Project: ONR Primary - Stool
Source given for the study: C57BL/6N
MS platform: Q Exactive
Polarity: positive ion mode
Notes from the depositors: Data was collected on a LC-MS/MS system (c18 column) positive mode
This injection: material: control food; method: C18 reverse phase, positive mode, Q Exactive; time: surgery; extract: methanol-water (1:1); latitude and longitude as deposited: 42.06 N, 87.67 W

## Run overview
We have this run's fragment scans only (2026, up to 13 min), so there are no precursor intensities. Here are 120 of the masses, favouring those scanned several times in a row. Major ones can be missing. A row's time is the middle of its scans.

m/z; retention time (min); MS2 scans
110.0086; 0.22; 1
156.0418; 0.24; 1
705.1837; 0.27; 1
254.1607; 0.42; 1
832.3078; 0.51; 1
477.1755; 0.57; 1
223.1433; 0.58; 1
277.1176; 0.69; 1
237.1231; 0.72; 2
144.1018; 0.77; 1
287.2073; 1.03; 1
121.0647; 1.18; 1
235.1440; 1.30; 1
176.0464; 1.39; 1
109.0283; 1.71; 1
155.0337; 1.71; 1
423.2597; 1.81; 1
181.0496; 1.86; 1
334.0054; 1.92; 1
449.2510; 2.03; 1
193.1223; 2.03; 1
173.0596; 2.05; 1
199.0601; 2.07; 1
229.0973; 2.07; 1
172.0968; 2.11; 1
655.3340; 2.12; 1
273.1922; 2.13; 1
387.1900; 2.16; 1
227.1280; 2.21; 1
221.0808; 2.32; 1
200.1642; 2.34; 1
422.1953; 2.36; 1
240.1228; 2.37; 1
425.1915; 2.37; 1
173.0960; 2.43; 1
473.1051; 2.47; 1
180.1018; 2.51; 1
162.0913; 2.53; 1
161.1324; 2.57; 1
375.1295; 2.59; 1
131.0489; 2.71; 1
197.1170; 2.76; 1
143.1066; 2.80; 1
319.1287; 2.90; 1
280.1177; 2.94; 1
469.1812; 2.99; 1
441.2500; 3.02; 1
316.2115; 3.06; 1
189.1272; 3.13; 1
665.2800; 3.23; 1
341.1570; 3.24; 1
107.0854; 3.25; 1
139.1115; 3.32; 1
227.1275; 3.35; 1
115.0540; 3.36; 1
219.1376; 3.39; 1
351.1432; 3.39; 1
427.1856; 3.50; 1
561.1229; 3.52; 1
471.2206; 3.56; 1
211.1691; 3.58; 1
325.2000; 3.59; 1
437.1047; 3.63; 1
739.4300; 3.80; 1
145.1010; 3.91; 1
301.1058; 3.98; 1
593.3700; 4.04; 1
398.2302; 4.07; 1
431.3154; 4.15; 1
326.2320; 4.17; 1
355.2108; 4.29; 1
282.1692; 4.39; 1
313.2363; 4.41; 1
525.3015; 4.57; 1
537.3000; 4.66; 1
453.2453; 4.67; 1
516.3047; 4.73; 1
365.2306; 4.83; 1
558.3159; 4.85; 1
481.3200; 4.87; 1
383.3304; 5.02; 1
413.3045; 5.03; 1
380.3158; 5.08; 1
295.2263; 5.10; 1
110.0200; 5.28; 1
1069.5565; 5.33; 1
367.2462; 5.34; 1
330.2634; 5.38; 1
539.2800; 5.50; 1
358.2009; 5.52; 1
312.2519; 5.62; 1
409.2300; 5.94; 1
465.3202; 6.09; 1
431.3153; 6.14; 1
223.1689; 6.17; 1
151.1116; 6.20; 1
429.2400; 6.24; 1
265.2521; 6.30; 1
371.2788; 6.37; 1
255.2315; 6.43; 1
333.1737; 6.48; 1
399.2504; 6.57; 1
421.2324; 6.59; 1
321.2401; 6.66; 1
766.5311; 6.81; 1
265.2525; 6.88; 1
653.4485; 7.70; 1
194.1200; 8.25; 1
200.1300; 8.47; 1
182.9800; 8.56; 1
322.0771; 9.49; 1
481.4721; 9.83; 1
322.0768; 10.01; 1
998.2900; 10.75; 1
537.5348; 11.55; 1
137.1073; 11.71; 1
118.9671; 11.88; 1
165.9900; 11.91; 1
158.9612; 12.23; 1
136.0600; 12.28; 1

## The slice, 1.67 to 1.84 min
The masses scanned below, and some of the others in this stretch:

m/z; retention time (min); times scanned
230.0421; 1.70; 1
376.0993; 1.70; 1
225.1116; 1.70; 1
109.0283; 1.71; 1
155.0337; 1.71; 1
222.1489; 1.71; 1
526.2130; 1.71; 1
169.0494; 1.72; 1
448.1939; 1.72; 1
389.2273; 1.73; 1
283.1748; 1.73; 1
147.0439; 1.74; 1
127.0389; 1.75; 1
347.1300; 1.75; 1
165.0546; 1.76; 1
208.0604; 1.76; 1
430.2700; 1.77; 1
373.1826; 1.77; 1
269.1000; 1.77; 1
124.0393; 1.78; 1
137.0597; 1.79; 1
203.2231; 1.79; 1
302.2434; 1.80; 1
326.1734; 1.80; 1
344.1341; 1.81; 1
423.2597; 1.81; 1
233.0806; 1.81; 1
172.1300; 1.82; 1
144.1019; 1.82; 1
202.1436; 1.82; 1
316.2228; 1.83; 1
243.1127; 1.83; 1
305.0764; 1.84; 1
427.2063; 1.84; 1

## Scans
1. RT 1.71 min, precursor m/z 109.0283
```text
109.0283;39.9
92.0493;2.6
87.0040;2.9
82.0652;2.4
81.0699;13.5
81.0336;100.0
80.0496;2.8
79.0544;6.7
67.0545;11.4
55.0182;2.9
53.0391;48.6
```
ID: The ion is C6H5O2+. Possibly formed in the source. Confidence 1.00.
Annotated peaks: 53.0391 = C4H5+ | 81.0336 = C5H5O+ | 109.0283 = precursor

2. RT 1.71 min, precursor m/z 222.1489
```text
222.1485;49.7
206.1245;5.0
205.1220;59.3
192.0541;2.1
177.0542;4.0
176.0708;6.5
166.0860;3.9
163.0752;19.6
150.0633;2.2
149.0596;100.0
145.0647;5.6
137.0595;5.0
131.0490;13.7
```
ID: The ion is C13H20NO2+. Confidence 1.00.
Annotated peaks: 137.0595 = C8H9O2+ | 145.0647 = C10H9O+ | 149.0596 = C9H9O2+ | 163.0752 = C10H11O2+ | 205.1220 = C13H17O2+ | 222.1485 = precursor

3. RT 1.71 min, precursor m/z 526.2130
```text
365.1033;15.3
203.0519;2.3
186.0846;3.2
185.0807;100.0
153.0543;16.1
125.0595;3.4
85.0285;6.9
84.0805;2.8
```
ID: Ion C21H36NO14+, likely [M+NH4]+ of C21H32O14; structure open. Confidence 0.99.
Annotated peaks: 85.0285 = C4H5O2+ | 153.0543 = C8H9O3+ | 185.0807 = C9H13O4+

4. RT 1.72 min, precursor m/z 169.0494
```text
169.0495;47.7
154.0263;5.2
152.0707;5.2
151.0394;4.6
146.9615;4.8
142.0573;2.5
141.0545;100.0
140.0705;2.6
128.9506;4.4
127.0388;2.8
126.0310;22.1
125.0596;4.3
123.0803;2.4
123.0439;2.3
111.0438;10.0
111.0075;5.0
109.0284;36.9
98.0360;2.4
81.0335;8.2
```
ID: The ion is C8H9O4+. Confidence 1.00.
Annotated peaks: 81.0335 = C5H5O+ | 109.0284 = C6H5O2+ | 111.0075 = C5H3O3+ | 111.0438 = C6H7O2+ | 125.0596 = C7H9O2+ | 126.0310 = C6H6O3+• | 141.0545 = C7H9O3+ | 151.0394 = C8H7O3+ | 169.0495 = precursor

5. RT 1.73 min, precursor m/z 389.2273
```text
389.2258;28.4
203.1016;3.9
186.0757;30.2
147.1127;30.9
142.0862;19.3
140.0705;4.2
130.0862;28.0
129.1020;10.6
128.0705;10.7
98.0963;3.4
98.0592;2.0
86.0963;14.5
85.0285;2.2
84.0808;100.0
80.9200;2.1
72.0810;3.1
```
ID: Ion C18H33N2O7+, likely [M+H]+ of C18H32N2O7; structure open. Confidence 0.87. Likely class: Carboxylic acids and derivatives. A better scan would help confirm this.
Annotated peaks: 84.0808 = C5H10N+ | 86.0963 = C5H12N+ | 128.0705 = C6H10NO2+ | 129.1020 = C6H13N2O+ | 130.0862 = C6H12NO2+ | 140.0705 = C7H10NO2+ | 142.0862 = C7H12NO2+ | 147.1127 = C6H15N2O2+ | 186.0757 = C8H12NO4+ | 389.2258 = precursor

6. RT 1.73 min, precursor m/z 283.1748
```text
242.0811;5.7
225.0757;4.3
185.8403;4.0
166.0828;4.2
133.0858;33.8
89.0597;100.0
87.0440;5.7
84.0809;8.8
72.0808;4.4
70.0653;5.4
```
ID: C12H26O7, seen as [M+H]+; assigned to Hexaethylene glycol, OCCOCCOCCOCCOCCOCCO. Confidence 0.91. Likely class: Organooxygen compounds.
Annotated peaks: 87.0440 = C4H7O2+ | 89.0597 = C4H9O2+ | 133.0858 = C6H13O3+
Chance of each structure for C12H26O7 [M+H]+: 91% Hexaethylene glycol, OCCOCCOCCOCCOCCOCCO | 9% not listed

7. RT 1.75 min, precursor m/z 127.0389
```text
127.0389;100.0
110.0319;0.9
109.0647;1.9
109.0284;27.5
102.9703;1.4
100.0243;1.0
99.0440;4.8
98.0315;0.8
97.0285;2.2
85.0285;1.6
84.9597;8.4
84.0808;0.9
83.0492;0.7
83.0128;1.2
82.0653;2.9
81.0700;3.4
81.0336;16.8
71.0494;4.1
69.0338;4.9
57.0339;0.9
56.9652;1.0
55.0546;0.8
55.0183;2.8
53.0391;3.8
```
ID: The ion is C6H7O3+. Confidence 1.00.
Annotated peaks: 53.0391 = C4H5+ | 55.0183 = C3H3O+ | 69.0338 = C4H5O+ | 71.0494 = C4H7O+ | 81.0336 = C5H5O+ | 83.0128 = C4H3O2+ | 85.0285 = C4H5O2+ | 97.0285 = C5H5O2+ | 99.0440 = C5H7O2+ | 109.0284 = C6H5O2+ | 127.0389 = precursor

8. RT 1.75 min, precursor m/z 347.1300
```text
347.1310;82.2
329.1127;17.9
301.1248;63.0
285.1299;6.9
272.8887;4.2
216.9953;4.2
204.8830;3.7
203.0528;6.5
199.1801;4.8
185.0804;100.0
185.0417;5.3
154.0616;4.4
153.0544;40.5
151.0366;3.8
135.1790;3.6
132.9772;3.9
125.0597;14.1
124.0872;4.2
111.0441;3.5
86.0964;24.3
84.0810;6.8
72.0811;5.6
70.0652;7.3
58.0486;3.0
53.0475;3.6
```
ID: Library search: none. No confident formula. Precursor loses CH2O2 to 301.1248. By mass alone: 153.0544 C8H9O3+, 125.0597 C7H9O2+, 86.0964 C5H12N+, 84.0810 C5H10N+, 72.0811 C4H10N+, 70.0652 C4H8N+.

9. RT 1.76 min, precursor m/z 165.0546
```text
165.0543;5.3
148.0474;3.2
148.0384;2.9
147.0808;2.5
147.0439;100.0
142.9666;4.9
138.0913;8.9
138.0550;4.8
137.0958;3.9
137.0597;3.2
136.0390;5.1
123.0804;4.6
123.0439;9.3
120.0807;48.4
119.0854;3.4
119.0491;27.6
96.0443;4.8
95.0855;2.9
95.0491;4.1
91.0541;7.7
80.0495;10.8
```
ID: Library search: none. No confident formula. Precursor loses H2O to 147.0439, CH2O2 to 119.0491. By mass alone: 123.0439 C7H7O2+, 91.0541 C7H7+.

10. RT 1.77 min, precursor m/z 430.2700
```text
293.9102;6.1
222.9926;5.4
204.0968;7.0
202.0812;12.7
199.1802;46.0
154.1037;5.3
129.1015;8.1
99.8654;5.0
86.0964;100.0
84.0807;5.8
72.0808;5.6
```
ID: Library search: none. No confident formula. By mass alone: 86.0964 C5H12N+, 84.0807 C5H10N+, 72.0808 C4H10N+.

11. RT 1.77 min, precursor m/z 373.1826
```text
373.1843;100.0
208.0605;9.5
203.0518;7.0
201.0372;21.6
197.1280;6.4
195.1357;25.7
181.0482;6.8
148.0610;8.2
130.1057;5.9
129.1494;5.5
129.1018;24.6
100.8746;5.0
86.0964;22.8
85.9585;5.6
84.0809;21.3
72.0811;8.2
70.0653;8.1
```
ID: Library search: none. Tentative formulas, best first: C14H25N6O6+, score 0.24. By mass alone: 129.1018 C6H13N2O+, 86.0964 C5H12N+, 84.0809 C5H10N+, 72.0811 C4H10N+, 70.0653 C4H8N+.

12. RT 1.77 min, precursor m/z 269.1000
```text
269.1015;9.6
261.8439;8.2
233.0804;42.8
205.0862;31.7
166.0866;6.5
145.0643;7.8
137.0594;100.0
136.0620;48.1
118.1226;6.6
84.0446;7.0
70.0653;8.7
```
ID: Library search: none. No confident formula. By mass alone: 166.0866 C9H12NO2+, 136.0620 C5H6N5+, 118.1226 C6H16NO+, 84.0446 C4H6NO+, 70.0653 C4H8N+.

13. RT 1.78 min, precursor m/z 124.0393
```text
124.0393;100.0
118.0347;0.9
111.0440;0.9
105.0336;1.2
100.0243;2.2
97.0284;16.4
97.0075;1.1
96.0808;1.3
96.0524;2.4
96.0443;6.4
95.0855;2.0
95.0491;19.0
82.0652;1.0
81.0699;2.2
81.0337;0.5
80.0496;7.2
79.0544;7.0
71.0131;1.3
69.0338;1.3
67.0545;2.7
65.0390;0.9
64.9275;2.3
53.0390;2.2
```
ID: The ion is C6H6NO2+.

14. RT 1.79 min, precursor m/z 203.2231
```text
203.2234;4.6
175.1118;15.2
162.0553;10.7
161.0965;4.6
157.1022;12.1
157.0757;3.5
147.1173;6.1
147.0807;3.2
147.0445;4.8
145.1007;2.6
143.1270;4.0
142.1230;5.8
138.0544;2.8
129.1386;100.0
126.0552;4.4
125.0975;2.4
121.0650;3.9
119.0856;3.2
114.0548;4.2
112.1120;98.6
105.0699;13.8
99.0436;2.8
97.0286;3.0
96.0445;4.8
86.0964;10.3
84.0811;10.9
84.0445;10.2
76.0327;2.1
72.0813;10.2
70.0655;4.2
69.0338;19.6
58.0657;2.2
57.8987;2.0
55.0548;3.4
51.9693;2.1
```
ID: Tentatively Spermine, NCCCNCCCCNCCCN (C10H26N4, [M+H]+). Some main peaks are unassigned, so the spectrum may be mixed.

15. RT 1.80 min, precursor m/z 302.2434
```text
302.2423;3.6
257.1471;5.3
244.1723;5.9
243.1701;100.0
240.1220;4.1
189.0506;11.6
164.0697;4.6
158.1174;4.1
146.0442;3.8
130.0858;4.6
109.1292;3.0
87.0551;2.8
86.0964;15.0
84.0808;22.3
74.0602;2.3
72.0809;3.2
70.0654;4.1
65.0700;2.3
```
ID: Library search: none. Tentative formulas, best first: C15H32N3O3+, score 0.62. If right, neutral C15H31N3O3, [M+H]+. Under C15H32N3O3+: fragment formulas: 243.1701 C12H23N2O3+, 164.0697 C9H10NO2+, 158.1174 C8H16NO2+, 130.0858 C6H12NO2+, 86.0964 C5H12N+, 84.0808 C5H10N+, 70.0654 C4H8N+. Precursor loses C3H9N to 243.1701.

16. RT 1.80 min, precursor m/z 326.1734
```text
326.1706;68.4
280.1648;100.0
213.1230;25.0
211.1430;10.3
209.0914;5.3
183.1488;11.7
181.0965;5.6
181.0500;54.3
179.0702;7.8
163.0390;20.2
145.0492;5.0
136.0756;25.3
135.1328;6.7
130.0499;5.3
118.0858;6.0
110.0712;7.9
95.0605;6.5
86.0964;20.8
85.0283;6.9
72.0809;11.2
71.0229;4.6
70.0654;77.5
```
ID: Tentative composition C15H24N3O5+. Confidence 0.73.
Annotated peaks: 70.0654 = C4H8N+ | 72.0809 = C4H10N+ | 85.0283 = C4H5O2+ | 86.0964 = C5H12N+ | 95.0605 = C5H7N2+ | 110.0712 = C5H8N3+ | 118.0858 = C5H12NO2+ | 130.0499 = C5H8NO3+ | 136.0756 = C8H10NO+ | 145.0492 = C6H9O4+ | 163.0390 = C9H7O3+ | 179.0702 = C10H11O3+ | 181.0500 = C9H9O4+ | 181.0965 = C9H13N2O2+ | 183.1488 = C10H19N2O+ | 209.0914 = C10H13N2O3+ | 211.1430 = C11H19N2O2+ | 213.1230 = C10H17N2O3+ | 280.1648 = C14H22N3O3+ | 326.1706 = precursor

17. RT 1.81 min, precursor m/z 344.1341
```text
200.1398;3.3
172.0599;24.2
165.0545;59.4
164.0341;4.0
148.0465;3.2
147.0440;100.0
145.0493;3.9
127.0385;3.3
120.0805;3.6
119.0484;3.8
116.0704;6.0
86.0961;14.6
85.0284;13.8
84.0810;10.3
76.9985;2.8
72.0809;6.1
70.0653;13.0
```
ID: The ion is C15H22NO8+. Confidence 0.99.
Annotated peaks: 85.0284 = C4H5O2+ | 147.0440 = C9H7O2+ | 164.0341 = C8H6NO3+ | 165.0545 = C9H9O3+ | 172.0599 = C7H10NO4+

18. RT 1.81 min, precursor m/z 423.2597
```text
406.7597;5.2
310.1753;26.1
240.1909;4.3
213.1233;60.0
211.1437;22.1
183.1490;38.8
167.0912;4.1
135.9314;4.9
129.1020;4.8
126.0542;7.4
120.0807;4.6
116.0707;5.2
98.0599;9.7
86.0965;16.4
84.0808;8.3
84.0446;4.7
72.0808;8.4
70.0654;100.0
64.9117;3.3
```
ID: Ion C21H35N4O5+, likely [M+H]+ of C21H34N4O5; structure open. Confidence 0.99.
Annotated peaks: 70.0654 = C4H8N+ | 72.0808 = C4H10N+ | 84.0446 = C4H6NO+ | 84.0808 = C5H10N+ | 86.0965 = C5H12N+ | 98.0599 = C5H8NO+ | 116.0707 = C5H10NO2+ | 120.0807 = C8H10N+ | 126.0542 = C6H8NO2+ | 129.1020 = C6H13N2O+ | 167.0912 = C6H15O5+ | 183.1490 = C10H19N2O+ | 211.1437 = C11H19N2O2+ | 213.1233 = C10H17N2O3+ | 310.1753 = C15H24N3O4+
Chance of each structure for C21H34N4O5 [M+H]+: 12% CC(C)CC(N)C(=O)N1CCCC1C(=O)N1CCCC1C(=O)N1CCCC1C(=O)O (in silico) | 9% CCC(C)C(N)C(=O)N1CCCC1C(=O)N1CCCC1C(=O)N1CCCC1C(=O)O (in silico) | 79% not listed

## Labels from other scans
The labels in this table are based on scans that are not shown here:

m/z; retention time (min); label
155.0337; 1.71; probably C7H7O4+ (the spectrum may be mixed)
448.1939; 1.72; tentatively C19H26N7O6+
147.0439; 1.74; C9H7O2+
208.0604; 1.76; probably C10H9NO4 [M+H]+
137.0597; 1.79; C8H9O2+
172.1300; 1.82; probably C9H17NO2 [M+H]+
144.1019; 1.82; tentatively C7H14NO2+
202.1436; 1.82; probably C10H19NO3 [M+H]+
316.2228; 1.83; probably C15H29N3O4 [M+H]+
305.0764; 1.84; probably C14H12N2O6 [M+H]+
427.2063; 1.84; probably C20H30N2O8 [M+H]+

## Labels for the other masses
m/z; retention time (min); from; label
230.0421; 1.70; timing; probably [M+Na]+ of the molecule that gives 208.0604 (C10H9NO4)
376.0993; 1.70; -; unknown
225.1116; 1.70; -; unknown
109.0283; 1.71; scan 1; C6H5O2+
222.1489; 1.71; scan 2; C13H20NO2+
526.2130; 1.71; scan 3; probably C21H32O14 [M+NH4]+
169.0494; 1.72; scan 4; C8H9O4+
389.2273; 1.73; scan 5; probably C18H32N2O7 [M+H]+
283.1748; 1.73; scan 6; Hexaethylene glycol, C12H26O7 [M+H]+, usually a lab contaminant
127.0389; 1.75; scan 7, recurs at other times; C6H7O3+ (perhaps background, or a peak's tail)
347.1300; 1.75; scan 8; unknown
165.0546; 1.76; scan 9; unknown
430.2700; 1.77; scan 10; unknown
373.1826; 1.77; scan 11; unknown
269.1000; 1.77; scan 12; unknown
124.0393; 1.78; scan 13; probably C6H6NO2+
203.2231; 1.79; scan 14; tentatively Spermine, C10H26N4 [M+H]+ (the spectrum may be mixed)
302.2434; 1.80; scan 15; unknown
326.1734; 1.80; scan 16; tentatively C15H24N3O5+
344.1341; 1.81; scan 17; C15H22NO8+
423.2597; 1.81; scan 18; probably C21H34N4O5 [M+H]+
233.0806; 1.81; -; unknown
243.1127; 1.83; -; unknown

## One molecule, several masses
- At 1.76 min, 2 masses probably come from one molecule, C10H9NO4: 208.0604 [M+H]+ and 230.0421 [M+Na]+.